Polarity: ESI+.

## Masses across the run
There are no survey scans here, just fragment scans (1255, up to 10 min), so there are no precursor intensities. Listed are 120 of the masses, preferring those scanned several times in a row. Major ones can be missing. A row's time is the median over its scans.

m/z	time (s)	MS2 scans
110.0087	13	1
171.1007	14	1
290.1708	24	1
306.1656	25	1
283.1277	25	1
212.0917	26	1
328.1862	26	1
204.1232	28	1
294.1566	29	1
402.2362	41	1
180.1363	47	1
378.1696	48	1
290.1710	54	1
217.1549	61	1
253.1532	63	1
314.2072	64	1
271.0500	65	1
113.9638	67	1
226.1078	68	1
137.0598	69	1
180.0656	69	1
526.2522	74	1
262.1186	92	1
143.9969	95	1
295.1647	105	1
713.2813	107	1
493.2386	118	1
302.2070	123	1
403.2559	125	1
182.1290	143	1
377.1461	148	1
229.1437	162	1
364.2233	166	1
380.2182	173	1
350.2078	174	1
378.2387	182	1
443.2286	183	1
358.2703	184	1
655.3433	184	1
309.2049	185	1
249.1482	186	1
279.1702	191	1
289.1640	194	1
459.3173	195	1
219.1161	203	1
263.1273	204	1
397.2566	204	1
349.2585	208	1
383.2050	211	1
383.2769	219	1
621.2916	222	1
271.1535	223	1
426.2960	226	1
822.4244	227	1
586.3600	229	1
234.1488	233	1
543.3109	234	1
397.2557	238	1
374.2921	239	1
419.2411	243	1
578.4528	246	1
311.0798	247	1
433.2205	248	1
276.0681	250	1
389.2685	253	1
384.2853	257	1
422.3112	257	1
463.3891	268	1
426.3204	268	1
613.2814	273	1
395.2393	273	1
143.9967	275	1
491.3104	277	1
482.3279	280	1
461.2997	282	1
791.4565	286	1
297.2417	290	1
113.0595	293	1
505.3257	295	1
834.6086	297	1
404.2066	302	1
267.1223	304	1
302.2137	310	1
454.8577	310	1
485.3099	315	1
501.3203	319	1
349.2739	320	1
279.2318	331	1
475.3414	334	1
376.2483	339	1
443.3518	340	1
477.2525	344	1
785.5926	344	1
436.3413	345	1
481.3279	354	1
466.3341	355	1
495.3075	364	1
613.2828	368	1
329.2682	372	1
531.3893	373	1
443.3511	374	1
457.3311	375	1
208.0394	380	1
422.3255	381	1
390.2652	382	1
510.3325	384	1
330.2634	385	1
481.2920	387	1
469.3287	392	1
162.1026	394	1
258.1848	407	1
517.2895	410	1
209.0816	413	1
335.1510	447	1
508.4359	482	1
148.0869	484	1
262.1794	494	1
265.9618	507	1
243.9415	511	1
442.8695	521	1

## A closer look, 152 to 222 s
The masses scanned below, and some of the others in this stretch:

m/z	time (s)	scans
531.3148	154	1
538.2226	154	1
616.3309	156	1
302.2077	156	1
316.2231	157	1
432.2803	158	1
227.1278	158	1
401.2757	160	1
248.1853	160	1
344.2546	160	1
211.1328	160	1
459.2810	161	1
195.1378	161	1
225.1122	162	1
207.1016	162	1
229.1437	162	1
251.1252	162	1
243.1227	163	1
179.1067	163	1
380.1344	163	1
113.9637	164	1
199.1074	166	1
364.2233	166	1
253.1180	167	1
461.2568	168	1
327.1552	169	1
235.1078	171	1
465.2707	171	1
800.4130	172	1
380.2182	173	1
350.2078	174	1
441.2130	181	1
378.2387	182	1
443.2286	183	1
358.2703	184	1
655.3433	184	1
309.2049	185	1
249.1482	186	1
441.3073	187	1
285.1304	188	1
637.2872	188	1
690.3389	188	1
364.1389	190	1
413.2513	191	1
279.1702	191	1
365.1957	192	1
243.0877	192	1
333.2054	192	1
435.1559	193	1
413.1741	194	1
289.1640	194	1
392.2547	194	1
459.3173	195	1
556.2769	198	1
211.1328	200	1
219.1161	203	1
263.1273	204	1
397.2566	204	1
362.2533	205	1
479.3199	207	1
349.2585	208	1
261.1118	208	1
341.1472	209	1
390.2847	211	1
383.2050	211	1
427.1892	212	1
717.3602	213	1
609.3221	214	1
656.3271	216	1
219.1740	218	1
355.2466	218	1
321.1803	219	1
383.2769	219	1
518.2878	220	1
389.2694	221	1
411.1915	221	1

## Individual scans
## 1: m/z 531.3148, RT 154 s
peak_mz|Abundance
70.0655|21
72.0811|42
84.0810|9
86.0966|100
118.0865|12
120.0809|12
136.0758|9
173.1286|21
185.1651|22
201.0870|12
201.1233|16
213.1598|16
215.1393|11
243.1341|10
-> Best ion formula, uncertain: C23H43N6O8+. A better scan would help confirm this. Confidence 0.71.
Fragment ions: m/z 215.1393 C10H19N2O3+; m/z 213.1598 C11H21N2O2+; m/z 201.1233 C9H17N2O3+; m/z 201.0870 C8H13N2O4+; m/z 185.1651 C10H21N2O+; m/z 173.1286 C8H17N2O2+; m/z 136.0758 C8H10NO+; m/z 120.0809 C8H10N+; m/z 118.0865 C5H12NO2+; m/z 86.0966 C5H12N+; m/z 84.0810 C5H10N+; m/z 72.0811 C4H10N+; m/z 70.0655 C4H8N+

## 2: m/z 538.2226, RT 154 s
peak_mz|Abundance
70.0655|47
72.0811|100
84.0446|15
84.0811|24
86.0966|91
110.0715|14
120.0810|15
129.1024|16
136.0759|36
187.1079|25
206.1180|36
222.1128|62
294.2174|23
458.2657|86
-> Best ion formula, uncertain: C25H36N3O8S+. Confidence 0.65.
Fragment ions: m/z 458.2657 C25H36N3O5+; m/z 294.2174 C16H28N3O2+; m/z 222.1128 C12H16NO3+; m/z 206.1180 C12H16NO2+; m/z 187.1079 C8H15N2O3+; m/z 136.0759 C8H10NO+; m/z 129.1024 C6H13N2O+; m/z 120.0810 C8H10N+; m/z 110.0715 C5H8N3+; m/z 86.0966 C5H12N+; m/z 84.0811 C5H10N+; m/z 84.0446 C4H6NO+; m/z 72.0811 C4H10N+; m/z 70.0655 C4H8N+

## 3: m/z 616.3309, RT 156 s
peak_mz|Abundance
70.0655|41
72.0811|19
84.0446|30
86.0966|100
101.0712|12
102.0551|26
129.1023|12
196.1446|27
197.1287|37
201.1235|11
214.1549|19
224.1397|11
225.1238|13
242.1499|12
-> Ion C26H46N7O10+, likely [M+H]+ of C26H45N7O10; structure open. Confidence 0.97.
Fragment ions: m/z 242.1499 C11H20N3O3+; m/z 225.1238 C11H17N2O3+; m/z 224.1397 C11H18N3O2+; m/z 214.1549 C10H20N3O2+; m/z 201.1235 C9H17N2O3+; m/z 197.1287 C10H17N2O2+; m/z 196.1446 C10H18N3O+; m/z 129.1023 C6H13N2O+; m/z 102.0551 C4H8NO2+; m/z 101.0712 C4H9N2O+; m/z 86.0966 C5H12N+; m/z 84.0446 C4H6NO+; m/z 72.0811 C4H10N+; m/z 70.0655 C4H8N+

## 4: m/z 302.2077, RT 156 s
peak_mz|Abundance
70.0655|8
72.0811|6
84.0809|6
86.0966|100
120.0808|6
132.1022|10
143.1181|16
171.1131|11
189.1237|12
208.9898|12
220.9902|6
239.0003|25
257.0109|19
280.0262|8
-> Ion C14H28N3O4+, likely [M+H]+ of C14H27N3O4; structure open. Confidence 0.94.
Fragment ions: m/z 189.1237 C8H17N2O3+; m/z 171.1131 C8H15N2O2+; m/z 143.1181 C7H15N2O+; m/z 132.1022 C6H14NO2+; m/z 120.0808 C8H10N+; m/z 86.0966 C5H12N+; m/z 84.0809 C5H10N+; m/z 72.0811 C4H10N+; m/z 70.0655 C4H8N+

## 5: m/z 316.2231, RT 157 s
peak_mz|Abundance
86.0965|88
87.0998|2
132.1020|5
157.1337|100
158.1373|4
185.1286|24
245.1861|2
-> Ion C15H30N3O4+, likely [M+H]+ of C15H29N3O4; structure open. Confidence 1.00.
Fragment ions: m/z 185.1286 C9H17N2O2+; m/z 157.1337 C8H17N2O+; m/z 132.1020 C6H14NO2+; m/z 86.0965 C5H12N+
Structure candidates for C15H29N3O4 [M+H]+, most likely first: Ala-Ile-Ile, CCC(C)C(NC(=O)C(NC(=O)C(C)N)C(C)CC)C(=O)O (0.08); Ala-Ile-Leu, CCC(C)C(NC(=O)C(C)N)C(=O)NC(CC(C)C)C(=O)O (0.06); Ala-Leu-Ile, CCC(C)C(NC(=O)C(CC(C)C)NC(=O)C(C)N)C(=O)O (0.05); Ala-Leu-Leu, CC(C)CC(NC(=O)C(CC(C)C)NC(=O)C(C)N)C(=O)O (0.03); not listed (0.78)

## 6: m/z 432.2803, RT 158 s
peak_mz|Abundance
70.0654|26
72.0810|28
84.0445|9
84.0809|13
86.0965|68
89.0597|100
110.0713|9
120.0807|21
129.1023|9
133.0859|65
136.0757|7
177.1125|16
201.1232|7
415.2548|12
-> The ion is C18H42NO10+. Confidence 1.00.
Fragment ions: m/z 415.2548 C18H39O10+; m/z 177.1125 C8H17O4+; m/z 133.0859 C6H13O3+; m/z 89.0597 C4H9O2+

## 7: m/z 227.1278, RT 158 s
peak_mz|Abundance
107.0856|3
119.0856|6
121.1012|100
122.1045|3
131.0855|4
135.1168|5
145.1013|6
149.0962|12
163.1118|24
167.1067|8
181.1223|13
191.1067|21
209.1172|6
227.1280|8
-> The ion is C12H19O4+. Confidence 1.00.
Fragment ions: m/z 227.1280 C12H19O4+ precursor; m/z 209.1172 C12H17O3+; m/z 191.1067 C12H15O2+; m/z 181.1223 C11H17O2+; m/z 167.1067 C10H15O2+; m/z 163.1118 C11H15O+; m/z 149.0962 C10H13O+; m/z 145.1013 C11H13+; m/z 135.1168 C10H15+; m/z 131.0855 C10H11+; m/z 121.1012 C9H13+; m/z 119.0856 C9H11+

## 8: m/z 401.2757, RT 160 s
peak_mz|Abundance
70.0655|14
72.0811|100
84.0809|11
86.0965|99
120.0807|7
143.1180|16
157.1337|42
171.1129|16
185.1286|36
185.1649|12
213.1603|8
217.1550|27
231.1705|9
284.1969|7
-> Ion C19H37N4O5+, likely [M+H]+ of C19H36N4O5; structure open. Confidence 0.98. Likely class: Polypeptides.
Fragment ions: m/z 284.1969 C14H26N3O3+; m/z 231.1705 C11H23N2O3+; m/z 217.1550 C10H21N2O3+; m/z 213.1603 C11H21N2O2+; m/z 185.1649 C10H21N2O+; m/z 185.1286 C9H17N2O2+; m/z 171.1129 C8H15N2O2+; m/z 157.1337 C8H17N2O+; m/z 143.1180 C7H15N2O+; m/z 120.0807 C8H10N+; m/z 86.0965 C5H12N+; m/z 84.0809 C5H10N+; m/z 72.0811 C4H10N+; m/z 70.0655 C4H8N+
Structure candidates for C19H36N4O5 [M+H]+, most likely first: CCC(C)C(NC(=O)C(C)N)C(=O)NC(C(=O)NC(C(=O)O)C(C)C)C(C)C (0.29); CC(C)CC(NC(=O)C(C)N)C(=O)NC(C(=O)NC(C(=O)O)C(C)C)C(C)C (in silico) (0.03); not listed (0.68)

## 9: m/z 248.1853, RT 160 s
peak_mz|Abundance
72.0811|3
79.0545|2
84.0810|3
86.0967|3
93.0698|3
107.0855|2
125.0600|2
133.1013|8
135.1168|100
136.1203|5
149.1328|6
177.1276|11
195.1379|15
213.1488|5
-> The ion is C12H26NO4+. Confidence 0.99.
Fragment ions: m/z 213.1488 C12H21O3+; m/z 195.1379 C12H19O2+; m/z 177.1276 C12H17O+; m/z 149.1328 C11H17+; m/z 135.1168 C10H15+; m/z 133.1013 C10H13+

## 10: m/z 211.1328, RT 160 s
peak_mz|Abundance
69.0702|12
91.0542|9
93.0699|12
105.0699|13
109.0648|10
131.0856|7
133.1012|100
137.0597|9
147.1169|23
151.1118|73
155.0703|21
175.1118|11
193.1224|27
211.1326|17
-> Level 2: Jasmonic acid | C12H18O3 | [M+H]+ | C1CC(CC(=O)O)C(CC=CCC)C1=O.
Fragment ions: m/z 211.1326 C12H19O3+ precursor; m/z 193.1224 C12H17O2+; m/z 175.1118 C12H15O+; m/z 155.0703 C8H11O3+ (*CC1C(=O)CCC1CC(=O)O); m/z 151.1118 C10H15O+ (*C1CCC(=O)C1CC=CCC); m/z 147.1169 C11H15+; m/z 137.0597 C8H9O2+; m/z 133.1012 C10H13+; m/z 131.0856 C10H11+; m/z 109.0648 C7H9O+; m/z 105.0699 C8H9+; m/z 93.0699 C7H9+; m/z 91.0542 C7H7+; m/z 69.0702 C5H9+ (*CC=CCC)

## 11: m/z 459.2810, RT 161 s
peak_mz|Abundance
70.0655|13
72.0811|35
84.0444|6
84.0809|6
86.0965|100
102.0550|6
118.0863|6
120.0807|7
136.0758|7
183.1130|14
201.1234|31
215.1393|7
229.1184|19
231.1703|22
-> The ion is C21H39N4O7+. Confidence 1.00.
Fragment ions: m/z 231.1703 C11H23N2O3+; m/z 229.1184 C10H17N2O4+; m/z 215.1393 C10H19N2O3+; m/z 201.1234 C9H17N2O3+; m/z 183.1130 C9H15N2O2+; m/z 136.0758 C8H10NO+; m/z 120.0807 C8H10N+; m/z 118.0863 C5H12NO2+; m/z 102.0550 C4H8NO2+; m/z 86.0965 C5H12N+; m/z 84.0809 C5H10N+; m/z 84.0444 C4H6NO+; m/z 72.0811 C4H10N+; m/z 70.0655 C4H8N+

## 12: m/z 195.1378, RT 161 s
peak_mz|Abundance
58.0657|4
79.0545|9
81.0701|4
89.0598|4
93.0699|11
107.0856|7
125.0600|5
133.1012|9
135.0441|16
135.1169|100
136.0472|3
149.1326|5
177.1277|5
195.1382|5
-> The ion is C12H19O2+. Confidence 1.00.
Fragment ions: m/z 195.1382 C12H19O2+ precursor; m/z 177.1277 C12H17O+; m/z 149.1326 C11H17+; m/z 135.1169 C10H15+; m/z 133.1012 C10H13+; m/z 125.0600 C7H9O2+; m/z 107.0856 C8H11+; m/z 93.0699 C7H9+; m/z 79.0545 C6H7+

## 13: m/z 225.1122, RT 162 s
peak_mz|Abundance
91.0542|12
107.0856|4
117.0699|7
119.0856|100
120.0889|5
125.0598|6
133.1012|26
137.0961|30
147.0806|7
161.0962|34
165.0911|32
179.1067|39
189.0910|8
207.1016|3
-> Ion C12H17O4+, likely [M+H]+ of C12H16O4; structure open. Confidence 0.72.
Fragment ions: m/z 189.0910 C12H13O2+; m/z 179.1067 C11H15O2+; m/z 165.0911 C10H13O2+; m/z 161.0962 C11H13O+; m/z 147.0806 C10H11O+; m/z 137.0961 C9H13O+; m/z 133.1012 C10H13+; m/z 125.0598 C7H9O2+; m/z 119.0856 C9H11+; m/z 117.0699 C9H9+; m/z 91.0542 C7H7+

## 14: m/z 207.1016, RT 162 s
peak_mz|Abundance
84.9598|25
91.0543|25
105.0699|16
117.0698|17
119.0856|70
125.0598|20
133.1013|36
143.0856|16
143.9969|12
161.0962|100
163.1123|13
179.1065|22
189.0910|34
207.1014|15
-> Appears at about the same time as scan 13, and together they fit one molecule, C12H16O4, as [M+H]+ there and [M+H-H2O]+ here. So this ion is probably C12H15O3+.
Fragment ions: m/z 207.1014 C12H15O3+ precursor; m/z 189.0910 C12H13O2+; m/z 179.1065 C11H15O2+; m/z 163.1123 C11H15O+; m/z 161.0962 C11H13O+; m/z 143.0856 C11H11+; m/z 133.1013 C10H13+; m/z 125.0598 C7H9O2+; m/z 119.0856 C9H11+; m/z 117.0698 C9H9+; m/z 105.0699 C8H9+; m/z 91.0543 C7H7+

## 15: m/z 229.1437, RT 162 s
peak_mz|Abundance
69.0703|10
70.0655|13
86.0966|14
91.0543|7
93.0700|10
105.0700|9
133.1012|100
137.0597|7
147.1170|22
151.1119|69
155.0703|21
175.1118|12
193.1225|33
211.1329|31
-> Neutral losses: H2O to 211.1329, 2 H2O to 193.1225, 3 H2O to 175.1118. Small ions: 151.1119 C10H15O+, 93.0700 C7H9+, 86.0966 C5H12N+, 70.0655 C4H8N+, 69.0703 C5H9+.

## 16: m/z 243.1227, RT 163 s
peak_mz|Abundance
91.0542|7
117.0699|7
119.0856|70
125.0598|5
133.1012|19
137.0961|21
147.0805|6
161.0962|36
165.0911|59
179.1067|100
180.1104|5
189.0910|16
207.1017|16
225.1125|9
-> Ion C12H19O5+, likely [M+H]+ of C12H18O5; structure open. Confidence 0.89.
Fragment ions: m/z 225.1125 C12H17O4+; m/z 207.1017 C12H15O3+; m/z 189.0910 C12H13O2+; m/z 179.1067 C11H15O2+; m/z 165.0911 C10H13O2+; m/z 161.0962 C11H13O+; m/z 147.0805 C10H11O+; m/z 137.0961 C9H13O+; m/z 133.1012 C10H13+; m/z 125.0598 C7H9O2+; m/z 119.0856 C9H11+; m/z 117.0699 C9H9+; m/z 91.0542 C7H7+

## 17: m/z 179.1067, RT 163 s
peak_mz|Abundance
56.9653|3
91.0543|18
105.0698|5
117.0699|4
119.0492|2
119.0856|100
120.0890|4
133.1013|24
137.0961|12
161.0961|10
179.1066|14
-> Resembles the [M+H-H2O]+ spectrum of 3-hydroxy-4,6-nonadienoic acid (CCC=CC=CC(O)CC(=O)O, m/z 153.0910); the precursor differs by +C2H2. Ion formula C11H15O2+. Probably C2H2 more (two carbons and a double bond); the site is not known. The scaffold is a hypothesis.
Fragment ions: m/z 179.1066 C11H15O2+ precursor; m/z 161.0961 C11H13O+; m/z 137.0961 C9H13O+; m/z 133.1013 C10H13+; m/z 119.0856 C9H11+; m/z 117.0699 C9H9+; m/z 105.0698 C8H9+; m/z 91.0543 C7H7+

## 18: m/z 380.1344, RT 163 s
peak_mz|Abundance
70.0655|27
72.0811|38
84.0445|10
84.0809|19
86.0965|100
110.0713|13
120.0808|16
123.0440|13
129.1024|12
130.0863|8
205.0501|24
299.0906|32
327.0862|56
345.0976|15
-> The ion is C18H22NO8+. Confidence 0.97.
Fragment ions: m/z 345.0976 C18H17O7+; m/z 327.0862 C18H15O6+; m/z 299.0906 C17H15O5+; m/z 205.0501 C11H9O4+; m/z 123.0440 C7H7O2+

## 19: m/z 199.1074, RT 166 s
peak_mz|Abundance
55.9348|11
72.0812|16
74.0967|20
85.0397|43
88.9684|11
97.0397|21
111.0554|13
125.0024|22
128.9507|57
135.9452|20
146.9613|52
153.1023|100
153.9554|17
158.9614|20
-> Ion C9H15N2O3+, likely [M+H]+ of C9H14N2O3; structure open. Some main peaks are unassigned, so the spectrum may be mixed.

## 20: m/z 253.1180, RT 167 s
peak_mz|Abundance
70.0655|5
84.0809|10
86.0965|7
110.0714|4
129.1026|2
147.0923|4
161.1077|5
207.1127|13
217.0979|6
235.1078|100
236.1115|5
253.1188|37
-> Ion C12H17N2O4+, likely [M+H]+ of C12H16N2O4; structure open. Confidence 0.95.
Fragment ions: m/z 253.1188 C12H17N2O4+ precursor; m/z 235.1078 C12H15N2O3+; m/z 217.0979 C12H13N2O2+; m/z 207.1127 C11H15N2O2+; m/z 161.1077 C10H13N2+; m/z 86.0965 C5H12N+; m/z 84.0809 C5H10N+; m/z 70.0655 C4H8N+
Structure candidates for C12H16N2O4 [M+H]+, most likely first: 3-ethyl-2,5-pyrazinedipropanoic acid, CCc1nc(CCC(=O)O)cnc1CCC(=O)O (0.32); Cc1nc(CCC(=O)O)c(C)nc1CCC(=O)O (0.13); OCC1Cc2nc3c(nc2CO1)C(CO)OCC3 (0.05); not listed (0.50)

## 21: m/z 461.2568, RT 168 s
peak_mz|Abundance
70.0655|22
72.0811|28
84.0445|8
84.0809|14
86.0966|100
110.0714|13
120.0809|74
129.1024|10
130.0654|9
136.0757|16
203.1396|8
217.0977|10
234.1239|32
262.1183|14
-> Small ions: 130.0654 C9H8N+, 129.1024 C6H13N2O+, 120.0809 C8H10N+, 86.0966 C5H12N+, 84.0809 C5H10N+, 84.0445 C4H6NO+, 72.0811 C4H10N+, 70.0655 C4H8N+.

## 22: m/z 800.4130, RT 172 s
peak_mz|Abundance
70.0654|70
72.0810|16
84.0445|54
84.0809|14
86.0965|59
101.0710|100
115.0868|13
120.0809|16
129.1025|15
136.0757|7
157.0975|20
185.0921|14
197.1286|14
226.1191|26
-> Ion C34H58N9O13+, likely [M+H]+ of C34H57N9O13; structure open. Confidence 0.76.
Fragment ions: m/z 226.1191 C10H16N3O3+; m/z 197.1286 C10H17N2O2+; m/z 185.0921 C8H13N2O3+; m/z 157.0975 C7H13N2O2+; m/z 136.0757 C8H10NO+; m/z 129.1025 C6H13N2O+; m/z 120.0809 C8H10N+; m/z 115.0868 C5H11N2O+; m/z 101.0710 C4H9N2O+; m/z 86.0965 C5H12N+; m/z 84.0809 C5H10N+; m/z 84.0445 C4H6NO+; m/z 72.0810 C4H10N+; m/z 70.0654 C4H8N+

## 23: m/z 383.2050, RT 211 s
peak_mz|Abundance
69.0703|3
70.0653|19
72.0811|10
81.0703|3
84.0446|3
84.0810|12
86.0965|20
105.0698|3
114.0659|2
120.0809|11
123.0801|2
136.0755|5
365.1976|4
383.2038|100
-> Candidate ion formulas, none certain: C14H32N4O6P+ 0.16; C16H27N6O5+ 0.09. Small ions: 120.0809 C8H10N+, 114.0659 C4H8N3O+, 105.0698 C8H9+, 86.0965 C5H12N+, 84.0810 C5H10N+, 84.0446 C4H6NO+, 81.0703 C6H9+, 72.0811 C4H10N+, 70.0653 C4H8N+, 69.0703 C5H9+.

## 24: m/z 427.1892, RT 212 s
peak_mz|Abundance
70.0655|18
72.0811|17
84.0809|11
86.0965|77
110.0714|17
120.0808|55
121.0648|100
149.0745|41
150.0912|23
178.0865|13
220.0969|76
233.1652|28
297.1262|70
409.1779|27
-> Ion C20H31N2O6S+, likely [M+H]+ of C20H30N2O6S; structure open. A better scan would help confirm this. Confidence 0.88.
Fragment ions: m/z 409.1779 C20H29N2O5S+; m/z 297.1262 C14H21N2O3S+; m/z 233.1652 C14H21N2O+; m/z 220.0969 C12H14NO3+; m/z 178.0865 C10H12NO2+; m/z 150.0912 C9H12NO+; m/z 149.0745 C5H13N2OS+; m/z 121.0648 C8H9O+; m/z 120.0808 C8H10N+; m/z 86.0965 C5H12N+; m/z 84.0809 C5H10N+; m/z 72.0811 C4H10N+; m/z 70.0655 C4H8N+

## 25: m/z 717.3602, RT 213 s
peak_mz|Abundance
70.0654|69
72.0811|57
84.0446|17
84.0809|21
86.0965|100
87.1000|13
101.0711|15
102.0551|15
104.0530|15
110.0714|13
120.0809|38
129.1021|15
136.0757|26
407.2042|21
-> Ion C36H50N6NaO8+, likely [M+Na]+ of C36H50N6O8; structure open. Confidence 0.90. Likely class: Polypeptides. This ion alone may not settle the call.
Fragment ions: m/z 136.0757 C8H10NO+; m/z 129.1021 C6H13N2O+; m/z 120.0809 C8H10N+; m/z 110.0714 C5H8N3+; m/z 102.0551 C4H8NO2+; m/z 101.0711 C4H9N2O+; m/z 86.0965 C5H12N+; m/z 84.0809 C5H10N+; m/z 84.0446 C4H6NO+; m/z 72.0811 C4H10N+; m/z 70.0654 C4H8N+

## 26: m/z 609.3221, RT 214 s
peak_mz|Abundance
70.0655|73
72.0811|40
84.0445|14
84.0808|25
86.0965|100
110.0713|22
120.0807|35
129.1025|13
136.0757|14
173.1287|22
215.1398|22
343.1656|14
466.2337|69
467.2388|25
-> Best ion formula, uncertain: C31H46N4NaO7+. This ion alone may not settle the call. Confidence 0.88.
Fragment ions: m/z 173.1287 C8H17N2O2+; m/z 136.0757 C8H10NO+; m/z 129.1025 C6H13N2O+; m/z 120.0807 C8H10N+; m/z 110.0713 C5H8N3+; m/z 86.0965 C5H12N+; m/z 84.0808 C5H10N+; m/z 84.0445 C4H6NO+; m/z 72.0811 C4H10N+; m/z 70.0655 C4H8N+

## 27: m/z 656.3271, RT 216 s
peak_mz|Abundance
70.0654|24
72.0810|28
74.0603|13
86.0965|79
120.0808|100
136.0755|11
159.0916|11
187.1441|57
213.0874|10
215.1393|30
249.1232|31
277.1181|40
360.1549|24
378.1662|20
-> Ion C33H46N5O9+, likely [M+H]+ of C33H45N5O9; structure open. Confidence 0.98. Likely class: Carboxylic acids and derivatives.
Fragment ions: m/z 378.1662 C18H24N3O6+; m/z 360.1549 C18H22N3O5+; m/z 277.1181 C14H17N2O4+; m/z 249.1232 C13H17N2O3+; m/z 215.1393 C10H19N2O3+; m/z 213.0874 C9H13N2O4+; m/z 187.1441 C9H19N2O2+; m/z 159.0916 C10H11N2+; m/z 136.0755 C8H10NO+; m/z 120.0808 C8H10N+; m/z 86.0965 C5H12N+; m/z 74.0603 C3H8NO+; m/z 72.0810 C4H10N+; m/z 70.0654 C4H8N+
Structure candidates for C33H45N5O9 [M+H]+, most likely first: CCC(C)C(NC(=O)C(NC(=O)C(CCC(=O)O)NC(=O)C(N)Cc1ccccc1)C(C)O)C(=O)NC(Cc1ccccc1)C(=O)O (in silico) (0.07); CC(C)CC(NC(=O)C(NC(=O)C(CCC(=O)O)NC(=O)C(N)Cc1ccccc1)C(C)O)C(=O)NC(Cc1ccccc1)C(=O)O (in silico) (0.06); not listed (0.87)

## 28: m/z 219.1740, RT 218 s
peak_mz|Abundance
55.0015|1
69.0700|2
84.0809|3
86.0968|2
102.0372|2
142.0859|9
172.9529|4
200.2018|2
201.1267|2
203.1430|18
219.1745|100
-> Small ions: 69.0700 C5H9+.

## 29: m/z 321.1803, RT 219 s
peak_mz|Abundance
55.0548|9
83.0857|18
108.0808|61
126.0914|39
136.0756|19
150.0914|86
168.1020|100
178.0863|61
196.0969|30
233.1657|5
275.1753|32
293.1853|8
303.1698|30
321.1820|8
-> Ion C17H25N2O4+, likely [M+H]+ of C17H24N2O4; structure open. Confidence 0.92.
Fragment ions: m/z 321.1820 C17H25N2O4+ precursor; m/z 303.1698 C17H23N2O3+; m/z 293.1853 C16H25N2O3+; m/z 275.1753 C16H23N2O2+; m/z 233.1657 C14H21N2O+; m/z 196.0969 C10H14NO3+; m/z 178.0863 C10H12NO2+; m/z 168.1020 C9H14NO2+; m/z 150.0914 C9H12NO+; m/z 136.0756 C8H10NO+; m/z 126.0914 C7H12NO+; m/z 108.0808 C7H10N+; m/z 83.0857 C6H11+; m/z 55.0548 C4H7+

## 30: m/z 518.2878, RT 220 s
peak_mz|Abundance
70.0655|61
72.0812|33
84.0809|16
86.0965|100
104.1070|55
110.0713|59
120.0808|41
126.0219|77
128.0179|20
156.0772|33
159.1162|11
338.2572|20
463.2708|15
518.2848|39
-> A weak lead: PC 15:0, C23H46NO8P, [M+Na]+. A better scan would help confirm this. Confidence 0.68.
Fragment ions: m/z 518.2848 C23H46NNaO8P+ precursor; m/z 159.1162 C12H15+; m/z 120.0808 C8H10N+; m/z 104.1070 C5H14NO+; m/z 86.0965 C5H12N+; m/z 84.0809 C5H10N+; m/z 72.0812 C4H10N+; m/z 70.0655 C4H8N+

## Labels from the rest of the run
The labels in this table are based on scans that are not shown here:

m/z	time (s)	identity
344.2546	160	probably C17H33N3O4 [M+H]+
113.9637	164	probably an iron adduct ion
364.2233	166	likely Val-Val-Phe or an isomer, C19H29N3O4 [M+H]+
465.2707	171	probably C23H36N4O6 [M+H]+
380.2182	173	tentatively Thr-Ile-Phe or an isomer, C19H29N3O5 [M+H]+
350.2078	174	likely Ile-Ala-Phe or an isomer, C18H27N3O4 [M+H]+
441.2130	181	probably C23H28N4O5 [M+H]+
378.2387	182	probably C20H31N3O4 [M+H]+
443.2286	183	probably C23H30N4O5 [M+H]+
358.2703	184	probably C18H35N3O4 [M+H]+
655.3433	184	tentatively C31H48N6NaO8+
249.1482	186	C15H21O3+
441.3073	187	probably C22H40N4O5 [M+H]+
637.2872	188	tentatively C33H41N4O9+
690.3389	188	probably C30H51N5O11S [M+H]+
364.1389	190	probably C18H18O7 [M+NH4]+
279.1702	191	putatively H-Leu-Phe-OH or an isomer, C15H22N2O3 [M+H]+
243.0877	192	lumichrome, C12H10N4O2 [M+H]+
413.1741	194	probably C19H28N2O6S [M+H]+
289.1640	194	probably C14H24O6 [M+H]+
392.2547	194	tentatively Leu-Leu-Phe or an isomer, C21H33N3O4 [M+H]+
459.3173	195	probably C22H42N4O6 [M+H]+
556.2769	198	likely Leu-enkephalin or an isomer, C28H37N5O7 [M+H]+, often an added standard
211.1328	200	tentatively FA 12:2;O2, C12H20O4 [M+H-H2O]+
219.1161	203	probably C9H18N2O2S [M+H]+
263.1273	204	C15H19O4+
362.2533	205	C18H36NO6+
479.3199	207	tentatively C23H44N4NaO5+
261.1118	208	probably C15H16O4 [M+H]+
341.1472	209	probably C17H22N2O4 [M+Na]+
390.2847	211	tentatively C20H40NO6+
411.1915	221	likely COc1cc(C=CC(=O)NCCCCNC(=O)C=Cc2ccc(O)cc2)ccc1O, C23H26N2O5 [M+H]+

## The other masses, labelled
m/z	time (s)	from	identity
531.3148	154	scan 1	tentatively C23H43N6O8+
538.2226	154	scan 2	tentatively C25H36N3O8S+
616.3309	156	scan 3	probably C26H45N7O10 [M+H]+
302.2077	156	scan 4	probably C14H27N3O4 [M+H]+
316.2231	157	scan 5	probably C15H29N3O4 [M+H]+
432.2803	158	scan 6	C18H42NO10+
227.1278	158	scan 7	C12H19O4+
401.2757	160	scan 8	probably C19H36N4O5 [M+H]+
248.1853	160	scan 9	C12H26NO4+
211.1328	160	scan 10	putatively Jasmonic acid, C12H18O3 [M+H]+
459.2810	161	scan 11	C21H39N4O7+
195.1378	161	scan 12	C12H19O2+
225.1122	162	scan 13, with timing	probably [M+H-H2O]+ of the molecule that gives 243.1227 (C12H18O5)
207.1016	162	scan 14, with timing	probably [M+H-2H2O]+ of the molecule that gives 243.1227 (C12H18O5)
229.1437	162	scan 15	unknown
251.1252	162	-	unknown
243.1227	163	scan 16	probably C12H18O5 [M+H]+
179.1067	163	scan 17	C11H15O2+
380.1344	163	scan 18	C18H22NO8+
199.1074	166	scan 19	probably C9H14N2O3 [M+H]+ (the spectrum may be mixed)
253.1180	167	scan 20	probably C12H16N2O4 [M+H]+
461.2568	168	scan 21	unknown
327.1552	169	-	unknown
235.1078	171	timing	probably [M+H-H2O]+ of the molecule that gives 253.1180 (C12H16N2O4)
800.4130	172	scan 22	probably C34H57N9O13 [M+H]+
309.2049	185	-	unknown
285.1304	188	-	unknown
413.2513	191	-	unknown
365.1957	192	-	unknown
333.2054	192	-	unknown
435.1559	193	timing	probably [M+Na]+ of the molecule that gives 413.1741 (C19H28N2O6S)
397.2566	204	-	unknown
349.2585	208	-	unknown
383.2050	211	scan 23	unknown
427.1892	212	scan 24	probably C20H30N2O6S [M+H]+
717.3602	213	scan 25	probably C36H50N6O8 [M+Na]+
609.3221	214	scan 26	tentatively C31H46N4NaO7+
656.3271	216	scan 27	probably C33H45N5O9 [M+H]+
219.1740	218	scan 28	unknown
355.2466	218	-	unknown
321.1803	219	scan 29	probably C17H24N2O4 [M+H]+
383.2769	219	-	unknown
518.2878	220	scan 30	tentatively PC 15:0, C23H46NO8P [M+Na]+
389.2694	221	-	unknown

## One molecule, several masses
- At 163 s, 3 masses probably come from one molecule, C12H18O5: 243.1227 [M+H]+, 225.1122 [M+H-H2O]+ and 207.1016 [M+H-2H2O]+.
- At 167 s, 2 masses probably come from one molecule, C12H16N2O4: 253.1180 [M+H]+ and 235.1078 [M+H-H2O]+.
- At 194 s, 2 masses probably come from one molecule, C19H28N2O6S: 413.1741 [M+H]+ and 435.1559 [M+Na]+.